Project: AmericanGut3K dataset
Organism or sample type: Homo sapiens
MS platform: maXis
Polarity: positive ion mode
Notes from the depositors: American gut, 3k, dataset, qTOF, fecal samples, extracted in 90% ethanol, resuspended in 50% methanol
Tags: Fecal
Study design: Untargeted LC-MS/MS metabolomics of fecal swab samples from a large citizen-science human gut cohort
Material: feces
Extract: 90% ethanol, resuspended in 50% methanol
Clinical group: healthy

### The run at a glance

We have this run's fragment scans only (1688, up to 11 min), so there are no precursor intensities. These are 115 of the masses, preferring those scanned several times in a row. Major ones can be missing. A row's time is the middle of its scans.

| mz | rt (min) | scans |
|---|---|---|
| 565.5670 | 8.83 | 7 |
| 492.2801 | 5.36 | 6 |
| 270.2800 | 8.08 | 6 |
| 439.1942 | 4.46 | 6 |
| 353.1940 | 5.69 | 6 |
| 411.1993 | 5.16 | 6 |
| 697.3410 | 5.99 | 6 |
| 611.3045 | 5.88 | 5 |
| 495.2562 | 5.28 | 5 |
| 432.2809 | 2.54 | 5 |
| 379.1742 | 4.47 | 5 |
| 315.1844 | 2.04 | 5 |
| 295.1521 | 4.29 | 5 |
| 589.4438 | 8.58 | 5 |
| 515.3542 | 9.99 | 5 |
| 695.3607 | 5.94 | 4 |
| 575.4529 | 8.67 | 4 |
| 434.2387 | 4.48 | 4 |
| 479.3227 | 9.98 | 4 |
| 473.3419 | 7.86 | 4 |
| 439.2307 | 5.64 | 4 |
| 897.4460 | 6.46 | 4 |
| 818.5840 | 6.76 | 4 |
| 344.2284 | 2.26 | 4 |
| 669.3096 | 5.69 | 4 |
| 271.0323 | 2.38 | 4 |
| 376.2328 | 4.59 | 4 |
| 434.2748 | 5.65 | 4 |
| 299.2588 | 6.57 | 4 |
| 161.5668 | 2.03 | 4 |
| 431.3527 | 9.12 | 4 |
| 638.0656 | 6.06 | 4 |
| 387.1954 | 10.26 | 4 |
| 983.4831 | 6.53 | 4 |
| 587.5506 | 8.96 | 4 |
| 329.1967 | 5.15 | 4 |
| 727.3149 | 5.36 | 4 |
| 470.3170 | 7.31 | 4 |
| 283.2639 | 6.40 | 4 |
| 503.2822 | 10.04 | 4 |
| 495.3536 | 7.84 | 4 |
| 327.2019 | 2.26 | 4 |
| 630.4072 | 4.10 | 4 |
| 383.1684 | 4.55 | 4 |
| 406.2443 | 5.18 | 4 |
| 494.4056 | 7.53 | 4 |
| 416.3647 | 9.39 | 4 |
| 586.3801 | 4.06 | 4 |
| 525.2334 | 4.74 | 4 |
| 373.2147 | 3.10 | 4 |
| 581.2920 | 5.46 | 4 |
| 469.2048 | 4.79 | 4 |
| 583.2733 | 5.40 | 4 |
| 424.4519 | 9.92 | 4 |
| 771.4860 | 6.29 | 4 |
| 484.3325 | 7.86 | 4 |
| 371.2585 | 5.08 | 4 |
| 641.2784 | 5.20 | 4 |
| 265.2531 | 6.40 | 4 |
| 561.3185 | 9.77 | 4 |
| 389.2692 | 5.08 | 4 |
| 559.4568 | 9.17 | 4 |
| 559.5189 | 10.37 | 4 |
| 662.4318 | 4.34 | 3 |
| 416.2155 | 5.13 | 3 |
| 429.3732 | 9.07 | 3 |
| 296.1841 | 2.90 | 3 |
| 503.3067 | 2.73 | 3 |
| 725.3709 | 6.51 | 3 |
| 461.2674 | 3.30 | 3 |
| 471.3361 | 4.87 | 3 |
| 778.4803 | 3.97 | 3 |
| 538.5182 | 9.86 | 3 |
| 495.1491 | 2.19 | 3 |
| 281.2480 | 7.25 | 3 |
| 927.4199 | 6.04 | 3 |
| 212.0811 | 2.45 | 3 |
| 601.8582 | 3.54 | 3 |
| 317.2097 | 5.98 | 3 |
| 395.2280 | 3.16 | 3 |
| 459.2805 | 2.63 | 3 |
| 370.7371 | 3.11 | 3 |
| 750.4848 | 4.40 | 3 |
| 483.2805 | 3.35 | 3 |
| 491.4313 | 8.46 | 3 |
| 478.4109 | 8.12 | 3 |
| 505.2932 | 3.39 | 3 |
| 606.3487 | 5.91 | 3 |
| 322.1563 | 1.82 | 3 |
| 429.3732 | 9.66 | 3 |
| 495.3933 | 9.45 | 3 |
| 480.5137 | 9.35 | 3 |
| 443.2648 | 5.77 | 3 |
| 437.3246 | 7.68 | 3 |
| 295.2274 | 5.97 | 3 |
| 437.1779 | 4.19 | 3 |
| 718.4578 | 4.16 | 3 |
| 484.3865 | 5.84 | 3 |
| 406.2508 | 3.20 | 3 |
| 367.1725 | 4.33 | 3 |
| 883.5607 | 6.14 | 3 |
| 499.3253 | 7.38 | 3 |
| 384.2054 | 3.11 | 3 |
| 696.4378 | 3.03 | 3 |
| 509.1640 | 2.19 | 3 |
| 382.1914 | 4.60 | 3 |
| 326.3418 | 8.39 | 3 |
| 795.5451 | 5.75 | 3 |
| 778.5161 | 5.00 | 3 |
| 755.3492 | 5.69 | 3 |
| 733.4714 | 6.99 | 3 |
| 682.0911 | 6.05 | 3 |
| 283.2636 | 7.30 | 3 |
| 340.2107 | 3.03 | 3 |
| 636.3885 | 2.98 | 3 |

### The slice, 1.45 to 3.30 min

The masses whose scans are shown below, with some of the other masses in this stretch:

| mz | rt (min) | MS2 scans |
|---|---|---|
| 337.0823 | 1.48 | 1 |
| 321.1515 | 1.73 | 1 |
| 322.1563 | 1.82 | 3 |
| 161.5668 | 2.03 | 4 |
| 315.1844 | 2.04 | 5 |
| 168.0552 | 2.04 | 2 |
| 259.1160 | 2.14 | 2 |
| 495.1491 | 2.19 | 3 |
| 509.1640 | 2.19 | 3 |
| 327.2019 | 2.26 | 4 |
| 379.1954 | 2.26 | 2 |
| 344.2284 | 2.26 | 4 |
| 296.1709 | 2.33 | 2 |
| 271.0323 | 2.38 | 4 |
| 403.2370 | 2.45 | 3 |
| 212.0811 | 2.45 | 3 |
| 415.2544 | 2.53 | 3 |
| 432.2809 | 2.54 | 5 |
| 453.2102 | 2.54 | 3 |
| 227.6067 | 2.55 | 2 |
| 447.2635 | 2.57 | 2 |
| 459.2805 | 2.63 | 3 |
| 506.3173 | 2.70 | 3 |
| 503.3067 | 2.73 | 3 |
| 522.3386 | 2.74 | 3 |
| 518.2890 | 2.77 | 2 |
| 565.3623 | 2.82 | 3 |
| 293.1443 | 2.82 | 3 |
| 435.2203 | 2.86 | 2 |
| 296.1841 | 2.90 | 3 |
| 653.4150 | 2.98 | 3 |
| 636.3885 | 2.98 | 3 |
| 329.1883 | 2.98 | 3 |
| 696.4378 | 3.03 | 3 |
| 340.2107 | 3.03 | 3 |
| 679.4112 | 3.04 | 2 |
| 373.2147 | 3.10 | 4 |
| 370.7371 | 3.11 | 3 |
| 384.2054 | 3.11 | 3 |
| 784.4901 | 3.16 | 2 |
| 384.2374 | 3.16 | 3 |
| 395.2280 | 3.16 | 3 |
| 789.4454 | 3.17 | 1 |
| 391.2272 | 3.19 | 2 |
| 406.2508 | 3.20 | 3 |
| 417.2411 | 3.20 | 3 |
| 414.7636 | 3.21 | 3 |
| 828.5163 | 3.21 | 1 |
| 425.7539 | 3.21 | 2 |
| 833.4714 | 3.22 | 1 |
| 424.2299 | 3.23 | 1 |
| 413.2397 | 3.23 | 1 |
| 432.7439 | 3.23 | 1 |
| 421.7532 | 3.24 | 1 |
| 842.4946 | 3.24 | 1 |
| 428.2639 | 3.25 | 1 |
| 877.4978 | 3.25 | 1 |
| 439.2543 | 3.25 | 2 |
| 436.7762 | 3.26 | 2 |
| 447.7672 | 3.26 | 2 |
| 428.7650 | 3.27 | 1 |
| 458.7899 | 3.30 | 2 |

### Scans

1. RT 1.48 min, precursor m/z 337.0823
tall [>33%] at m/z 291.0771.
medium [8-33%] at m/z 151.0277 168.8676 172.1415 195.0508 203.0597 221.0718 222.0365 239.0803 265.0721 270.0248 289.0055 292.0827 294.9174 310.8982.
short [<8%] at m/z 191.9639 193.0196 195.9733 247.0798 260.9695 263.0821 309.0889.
Best ion formula, uncertain: C18H13N2O5+. Confidence 0.63.
Peak formulas, by exact mass:
221.0718 C14H9N2O+
239.0803 C14H11N2O2+ (loss of C4H2O3)
263.0821 C16H11N2O2+ (loss of C2H2O3)
265.0721 C16H11NO3+•
291.0771 C17H11N2O3+ (loss of CH2O2)

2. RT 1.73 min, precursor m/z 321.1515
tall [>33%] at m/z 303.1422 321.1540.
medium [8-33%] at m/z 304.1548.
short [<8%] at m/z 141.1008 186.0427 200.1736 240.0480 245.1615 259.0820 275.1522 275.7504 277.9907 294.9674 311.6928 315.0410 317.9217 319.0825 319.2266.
Unknown.

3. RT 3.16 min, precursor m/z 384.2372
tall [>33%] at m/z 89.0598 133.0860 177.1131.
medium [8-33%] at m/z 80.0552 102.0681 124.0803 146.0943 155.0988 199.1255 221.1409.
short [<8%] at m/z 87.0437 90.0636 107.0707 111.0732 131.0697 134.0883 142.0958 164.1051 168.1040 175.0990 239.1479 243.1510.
Ion C20H34NO6+, likely [M+H]+ of C20H33NO6; structure open. This scan alone may not settle the call. Confidence 0.71.
Peak formulas, by exact mass:
87.0437 C4H7O2+
89.0598 C4H9O2+
107.0707 C4H11O3+
131.0697 C6H11O3+
221.1409 C13H19NO2+•
239.1479 C10H23O6+

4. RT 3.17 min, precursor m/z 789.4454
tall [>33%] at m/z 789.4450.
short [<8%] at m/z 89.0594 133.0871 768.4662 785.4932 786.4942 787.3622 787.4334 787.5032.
Appears at about the same time as scan 3, and together they fit one molecule, C20H33NO6, as [M+H]+ there and [2M+Na]+ here. From this scan alone: Best ion formula, uncertain: C34H70NaO18+. This ion alone may not settle the call.

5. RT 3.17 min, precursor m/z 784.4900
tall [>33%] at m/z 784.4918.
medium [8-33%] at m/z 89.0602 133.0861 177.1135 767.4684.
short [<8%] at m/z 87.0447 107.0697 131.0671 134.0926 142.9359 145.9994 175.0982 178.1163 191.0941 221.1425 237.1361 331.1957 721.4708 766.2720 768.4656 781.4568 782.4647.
Comes out with scan 3, and together they fit one molecule, C20H33NO6, as [M+H]+ there and [2M+NH4]+ here. Without that clue: Ion formula C34H74NO18+; adduct and structure open. Confidence 0.93.
Peak formulas, by exact mass:
87.0447 C4H7O2+
89.0602 C4H9O2+
107.0697 C4H11O3+
784.4918 C34H74NO18+ precursor

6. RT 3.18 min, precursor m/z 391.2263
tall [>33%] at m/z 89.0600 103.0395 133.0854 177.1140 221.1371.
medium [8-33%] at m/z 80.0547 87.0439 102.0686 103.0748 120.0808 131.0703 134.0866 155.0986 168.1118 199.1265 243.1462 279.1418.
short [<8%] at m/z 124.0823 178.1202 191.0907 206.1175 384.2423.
Probably not a sample metabolite as such: magnesium adduct ion, MgC14H36N2O7Na+. Confidence 0.58.

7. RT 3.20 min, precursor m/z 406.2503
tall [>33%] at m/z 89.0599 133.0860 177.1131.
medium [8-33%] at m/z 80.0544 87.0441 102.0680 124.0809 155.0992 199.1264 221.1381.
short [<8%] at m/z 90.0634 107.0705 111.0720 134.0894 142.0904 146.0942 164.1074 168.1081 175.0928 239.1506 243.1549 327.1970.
By mass alone: 164.1074 C10H14NO+, 89.0599 C4H9O2+, 87.0441 C4H7O2+. Commonly read as 89.0599 (polyethylene glycol unit), though other structures fit.

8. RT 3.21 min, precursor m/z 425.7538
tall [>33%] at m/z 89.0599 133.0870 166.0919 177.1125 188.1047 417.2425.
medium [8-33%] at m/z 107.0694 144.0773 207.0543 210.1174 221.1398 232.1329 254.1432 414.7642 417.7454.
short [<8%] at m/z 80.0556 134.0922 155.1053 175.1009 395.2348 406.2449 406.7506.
By mass alone: 107.0694 C4H11O3+, 89.0599 C4H9O2+. Commonly read as 89.0599 (polyethylene glycol unit), though other structures fit.

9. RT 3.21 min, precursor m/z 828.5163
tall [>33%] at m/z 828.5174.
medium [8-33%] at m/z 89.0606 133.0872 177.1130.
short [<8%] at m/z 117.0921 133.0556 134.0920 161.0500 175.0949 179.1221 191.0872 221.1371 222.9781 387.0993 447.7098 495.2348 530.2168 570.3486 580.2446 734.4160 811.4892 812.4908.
Best ion formula, uncertain: C36H78NO19+. This scan alone may not settle the call.

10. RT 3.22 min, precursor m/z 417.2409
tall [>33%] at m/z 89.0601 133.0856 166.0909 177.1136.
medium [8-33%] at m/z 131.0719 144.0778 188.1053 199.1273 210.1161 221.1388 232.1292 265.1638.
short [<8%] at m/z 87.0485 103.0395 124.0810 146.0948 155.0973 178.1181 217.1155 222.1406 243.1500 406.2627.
By mass alone: 103.0395 C4H7O3+, 89.0601 C4H9O2+. Commonly read as 89.0601 (polyethylene glycol unit), though other structures fit.

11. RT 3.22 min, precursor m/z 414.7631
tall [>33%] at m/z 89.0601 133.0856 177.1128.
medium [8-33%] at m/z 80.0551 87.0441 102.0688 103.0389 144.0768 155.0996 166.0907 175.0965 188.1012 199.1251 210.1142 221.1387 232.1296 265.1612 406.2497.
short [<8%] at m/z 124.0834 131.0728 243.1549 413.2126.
By mass alone: 103.0389 C4H7O3+, 89.0601 C4H9O2+, 87.0441 C4H7O2+. Commonly read as 89.0601 (polyethylene glycol unit), though other structures fit.

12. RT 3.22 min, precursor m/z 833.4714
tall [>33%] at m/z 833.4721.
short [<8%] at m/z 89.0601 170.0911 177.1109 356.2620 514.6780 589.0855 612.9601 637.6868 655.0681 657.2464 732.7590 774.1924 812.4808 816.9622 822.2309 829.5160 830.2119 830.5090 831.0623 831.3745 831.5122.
Best ion formula, uncertain: C36H74NaO19+. This ion alone may not settle the call.

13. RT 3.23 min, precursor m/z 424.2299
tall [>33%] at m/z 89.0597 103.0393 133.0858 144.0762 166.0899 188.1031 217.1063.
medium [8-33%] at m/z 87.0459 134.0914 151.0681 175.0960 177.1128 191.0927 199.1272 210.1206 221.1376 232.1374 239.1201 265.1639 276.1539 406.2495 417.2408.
Probably not a sample metabolite as such: magnesium adduct ion, MgC16H37N4O5Cl+. Confidence 0.66.

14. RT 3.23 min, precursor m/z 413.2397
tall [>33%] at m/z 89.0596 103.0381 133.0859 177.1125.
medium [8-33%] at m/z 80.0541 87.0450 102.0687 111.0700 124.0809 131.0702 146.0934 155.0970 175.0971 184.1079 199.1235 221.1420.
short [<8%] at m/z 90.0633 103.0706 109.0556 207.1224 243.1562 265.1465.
Probably not a sample metabolite as such: magnesium adduct ion, MgC15H39N3O6S+. Confidence 0.61.

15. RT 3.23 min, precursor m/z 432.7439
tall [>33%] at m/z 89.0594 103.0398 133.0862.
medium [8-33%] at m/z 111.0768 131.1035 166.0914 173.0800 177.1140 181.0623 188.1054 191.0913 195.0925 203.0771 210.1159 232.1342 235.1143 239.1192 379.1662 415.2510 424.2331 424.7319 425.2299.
By mass alone: 89.0594 C4H9O2+. Commonly read as 89.0594 (polyethylene glycol unit), though other structures fit.

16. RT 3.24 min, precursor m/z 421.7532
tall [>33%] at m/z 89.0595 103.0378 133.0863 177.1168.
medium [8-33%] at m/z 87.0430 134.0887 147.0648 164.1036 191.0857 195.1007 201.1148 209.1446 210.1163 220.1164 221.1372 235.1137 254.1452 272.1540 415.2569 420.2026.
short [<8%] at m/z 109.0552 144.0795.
By mass alone: 103.0378 C4H7O3+, 89.0595 C4H9O2+, 87.0430 C4H7O2+. Commonly read as 89.0595 (polyethylene glycol unit), though other structures fit.

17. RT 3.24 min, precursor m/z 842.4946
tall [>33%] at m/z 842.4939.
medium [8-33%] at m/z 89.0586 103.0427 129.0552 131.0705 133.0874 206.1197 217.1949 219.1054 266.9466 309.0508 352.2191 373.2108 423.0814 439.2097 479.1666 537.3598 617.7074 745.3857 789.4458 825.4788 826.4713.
Best ion formula, uncertain: C36H76NO20+. This ion alone may not settle the call.

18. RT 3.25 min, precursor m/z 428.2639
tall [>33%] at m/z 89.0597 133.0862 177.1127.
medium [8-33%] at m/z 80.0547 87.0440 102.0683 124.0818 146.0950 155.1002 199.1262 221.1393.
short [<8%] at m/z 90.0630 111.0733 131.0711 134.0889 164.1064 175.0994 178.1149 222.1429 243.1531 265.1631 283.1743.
Best ion formula, uncertain: C22H38NO7+. The call may need more than this one scan. Confidence 0.52.
Peak formulas, by exact mass:
87.0440 C4H7O2+
89.0597 C4H9O2+
221.1393 C10H21O5+
265.1631 C12H25O6+

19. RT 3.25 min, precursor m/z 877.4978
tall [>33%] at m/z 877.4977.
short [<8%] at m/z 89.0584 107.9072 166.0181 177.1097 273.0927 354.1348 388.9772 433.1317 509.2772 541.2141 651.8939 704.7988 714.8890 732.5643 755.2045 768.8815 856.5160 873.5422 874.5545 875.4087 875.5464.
Best ion formula, uncertain: C38H78NaO20+. This ion alone may not settle the call.

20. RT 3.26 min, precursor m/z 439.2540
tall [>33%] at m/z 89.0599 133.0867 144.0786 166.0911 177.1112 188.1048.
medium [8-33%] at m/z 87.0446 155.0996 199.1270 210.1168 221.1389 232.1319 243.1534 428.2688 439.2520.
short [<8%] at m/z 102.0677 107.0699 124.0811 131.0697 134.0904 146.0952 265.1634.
Best ion formula, uncertain: C20H39O10+. This ion alone may not settle the call. Confidence 0.56.
Peak formulas, by exact mass:
87.0446 C4H7O2+
89.0599 C4H9O2+
107.0699 C4H11O3+
131.0697 C6H11O3+
221.1389 C10H21O5+
265.1634 C12H25O6+

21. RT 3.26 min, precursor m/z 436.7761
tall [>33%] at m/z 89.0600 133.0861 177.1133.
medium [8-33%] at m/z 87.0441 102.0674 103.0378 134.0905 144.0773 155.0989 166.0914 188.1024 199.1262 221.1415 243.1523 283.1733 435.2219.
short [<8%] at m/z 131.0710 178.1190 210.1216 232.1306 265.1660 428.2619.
By mass alone: 103.0378 C4H7O3+, 89.0600 C4H9O2+, 87.0441 C4H7O2+. Commonly read as 89.0600 (polyethylene glycol unit), though other structures fit.

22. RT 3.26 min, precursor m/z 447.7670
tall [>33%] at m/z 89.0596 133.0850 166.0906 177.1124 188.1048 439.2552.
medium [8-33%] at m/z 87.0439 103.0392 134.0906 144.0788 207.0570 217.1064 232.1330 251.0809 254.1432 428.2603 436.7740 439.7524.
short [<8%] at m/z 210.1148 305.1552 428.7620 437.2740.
By mass alone: 103.0392 C4H7O3+, 89.0596 C4H9O2+, 87.0439 C4H7O2+. Commonly read as 89.0596 (polyethylene glycol unit), though other structures fit.

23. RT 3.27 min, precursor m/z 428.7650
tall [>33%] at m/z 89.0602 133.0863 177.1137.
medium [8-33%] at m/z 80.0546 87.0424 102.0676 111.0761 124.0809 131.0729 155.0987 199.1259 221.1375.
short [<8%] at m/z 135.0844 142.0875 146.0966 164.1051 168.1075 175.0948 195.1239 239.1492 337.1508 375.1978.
By mass alone: 146.0966 C10H12N+, 89.0602 C4H9O2+. Commonly read as 89.0602 (polyethylene glycol unit), though other structures fit.

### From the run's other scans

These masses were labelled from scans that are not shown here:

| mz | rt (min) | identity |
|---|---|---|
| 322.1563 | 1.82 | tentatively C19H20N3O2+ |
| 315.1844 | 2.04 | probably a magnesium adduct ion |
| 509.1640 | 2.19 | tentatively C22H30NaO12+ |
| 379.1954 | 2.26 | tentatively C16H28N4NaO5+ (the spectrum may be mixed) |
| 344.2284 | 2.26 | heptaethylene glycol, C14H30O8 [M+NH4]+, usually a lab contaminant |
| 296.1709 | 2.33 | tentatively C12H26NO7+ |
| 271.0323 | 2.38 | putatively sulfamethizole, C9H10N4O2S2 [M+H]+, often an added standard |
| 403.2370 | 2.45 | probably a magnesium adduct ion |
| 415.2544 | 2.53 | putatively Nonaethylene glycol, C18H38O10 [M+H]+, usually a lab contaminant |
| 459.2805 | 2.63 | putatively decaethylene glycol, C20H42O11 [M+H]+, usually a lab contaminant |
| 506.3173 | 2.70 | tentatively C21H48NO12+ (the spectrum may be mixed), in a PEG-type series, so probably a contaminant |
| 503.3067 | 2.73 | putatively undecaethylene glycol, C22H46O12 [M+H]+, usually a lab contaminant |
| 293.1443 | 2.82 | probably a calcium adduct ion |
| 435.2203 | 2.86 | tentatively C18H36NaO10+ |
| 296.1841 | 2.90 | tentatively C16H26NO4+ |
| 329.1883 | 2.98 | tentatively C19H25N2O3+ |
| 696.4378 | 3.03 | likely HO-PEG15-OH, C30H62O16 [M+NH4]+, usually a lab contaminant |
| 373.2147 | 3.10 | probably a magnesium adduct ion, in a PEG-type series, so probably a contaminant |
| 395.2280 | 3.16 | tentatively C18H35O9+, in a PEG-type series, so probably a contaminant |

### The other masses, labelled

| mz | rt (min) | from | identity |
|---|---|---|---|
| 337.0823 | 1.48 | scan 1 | tentatively C18H13N2O5+ |
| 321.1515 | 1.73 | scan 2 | unlabelled |
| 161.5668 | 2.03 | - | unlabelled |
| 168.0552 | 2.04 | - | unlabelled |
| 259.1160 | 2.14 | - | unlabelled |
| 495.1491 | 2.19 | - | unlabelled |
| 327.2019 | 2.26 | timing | probably [M+H]+ of the molecule that gives 344.2284 (heptaethylene glycol), usually a lab contaminant |
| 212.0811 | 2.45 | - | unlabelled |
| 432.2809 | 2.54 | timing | probably [M+NH4]+ of the molecule that gives 415.2544 (putatively Nonaethylene glycol), usually a lab contaminant |
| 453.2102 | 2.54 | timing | probably [M+K]+ of the molecule that gives 415.2544 (putatively Nonaethylene glycol), usually a lab contaminant |
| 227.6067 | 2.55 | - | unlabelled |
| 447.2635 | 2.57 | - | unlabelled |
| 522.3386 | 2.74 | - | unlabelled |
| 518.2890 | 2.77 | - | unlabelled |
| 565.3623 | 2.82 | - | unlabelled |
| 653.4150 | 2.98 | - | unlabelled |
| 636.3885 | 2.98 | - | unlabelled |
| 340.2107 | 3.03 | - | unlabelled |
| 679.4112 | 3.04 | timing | probably [M+H]+ of the molecule that gives 696.4378 (likely HO-PEG15-OH), usually a lab contaminant |
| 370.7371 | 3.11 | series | likely an ethoxylated polymer, one of a series with steps of C2H4O |
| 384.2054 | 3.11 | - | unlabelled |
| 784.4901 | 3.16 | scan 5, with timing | C34H74NO18+, though it may just be [2M+NH4]+ of the molecule that gives 384.2374 (C20H33NO6) |
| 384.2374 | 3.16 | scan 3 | probably C20H33NO6 [M+H]+ |
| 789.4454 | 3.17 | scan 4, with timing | tentatively C34H70NaO18+, though it may just be [2M+Na]+ of the molecule that gives 384.2374 (C20H33NO6) |
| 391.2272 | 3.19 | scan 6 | probably a magnesium adduct ion, in a PEG-type series, so probably a contaminant |
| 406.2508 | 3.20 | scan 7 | unlabelled |
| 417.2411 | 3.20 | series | likely an ethoxylated polymer, one of a series with steps of C2H4O |
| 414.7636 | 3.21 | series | likely an ethoxylated polymer, one of a series with steps of C2H4O |
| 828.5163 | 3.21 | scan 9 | tentatively C36H78NO19+ |
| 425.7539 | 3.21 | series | likely an ethoxylated polymer, one of a series with steps of C2H4O |
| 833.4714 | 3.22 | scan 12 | tentatively C36H74NaO19+ |
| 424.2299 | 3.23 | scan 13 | probably a magnesium adduct ion, in a PEG-type series, so probably a contaminant |
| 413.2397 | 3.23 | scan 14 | probably a magnesium adduct ion, in a PEG-type series, so probably a contaminant |
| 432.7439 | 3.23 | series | likely an ethoxylated polymer, one of a series with steps of C2H4O |
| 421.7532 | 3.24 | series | likely an ethoxylated polymer, one of a series with steps of C2H4O |
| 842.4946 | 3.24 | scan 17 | tentatively C36H76NO20+ |
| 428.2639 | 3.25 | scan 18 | tentatively C22H38NO7+ |
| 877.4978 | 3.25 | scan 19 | tentatively C38H78NaO20+ |
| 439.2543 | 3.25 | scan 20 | tentatively C20H39O10+, in a PEG-type series, so probably a contaminant |
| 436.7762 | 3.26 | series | likely an ethoxylated polymer, one of a series with steps of C2H4O |
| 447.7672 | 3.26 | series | likely an ethoxylated polymer, one of a series with steps of C2H4O |
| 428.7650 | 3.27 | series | likely an ethoxylated polymer, one of a series with steps of C2H4O |
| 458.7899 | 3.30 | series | likely an ethoxylated polymer, one of a series with steps of C2H4O |

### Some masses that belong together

- At 2.26 min, 2 masses probably come from one molecule, heptaethylene glycol (C14H30O8), usually a lab contaminant: 344.2284 [M+NH4]+ and 327.2019 [M+H]+.
- At 2.53 min, 3 masses probably come from one molecule, putatively Nonaethylene glycol (C18H38O10), usually a lab contaminant: 415.2544 [M+H]+, 432.2809 [M+NH4]+ and 453.2102 [M+K]+.
- At 3.03 min, 2 masses probably come from one molecule, likely HO-PEG15-OH (C30H62O16), usually a lab contaminant: 696.4378 [M+NH4]+ and 679.4112 [M+H]+.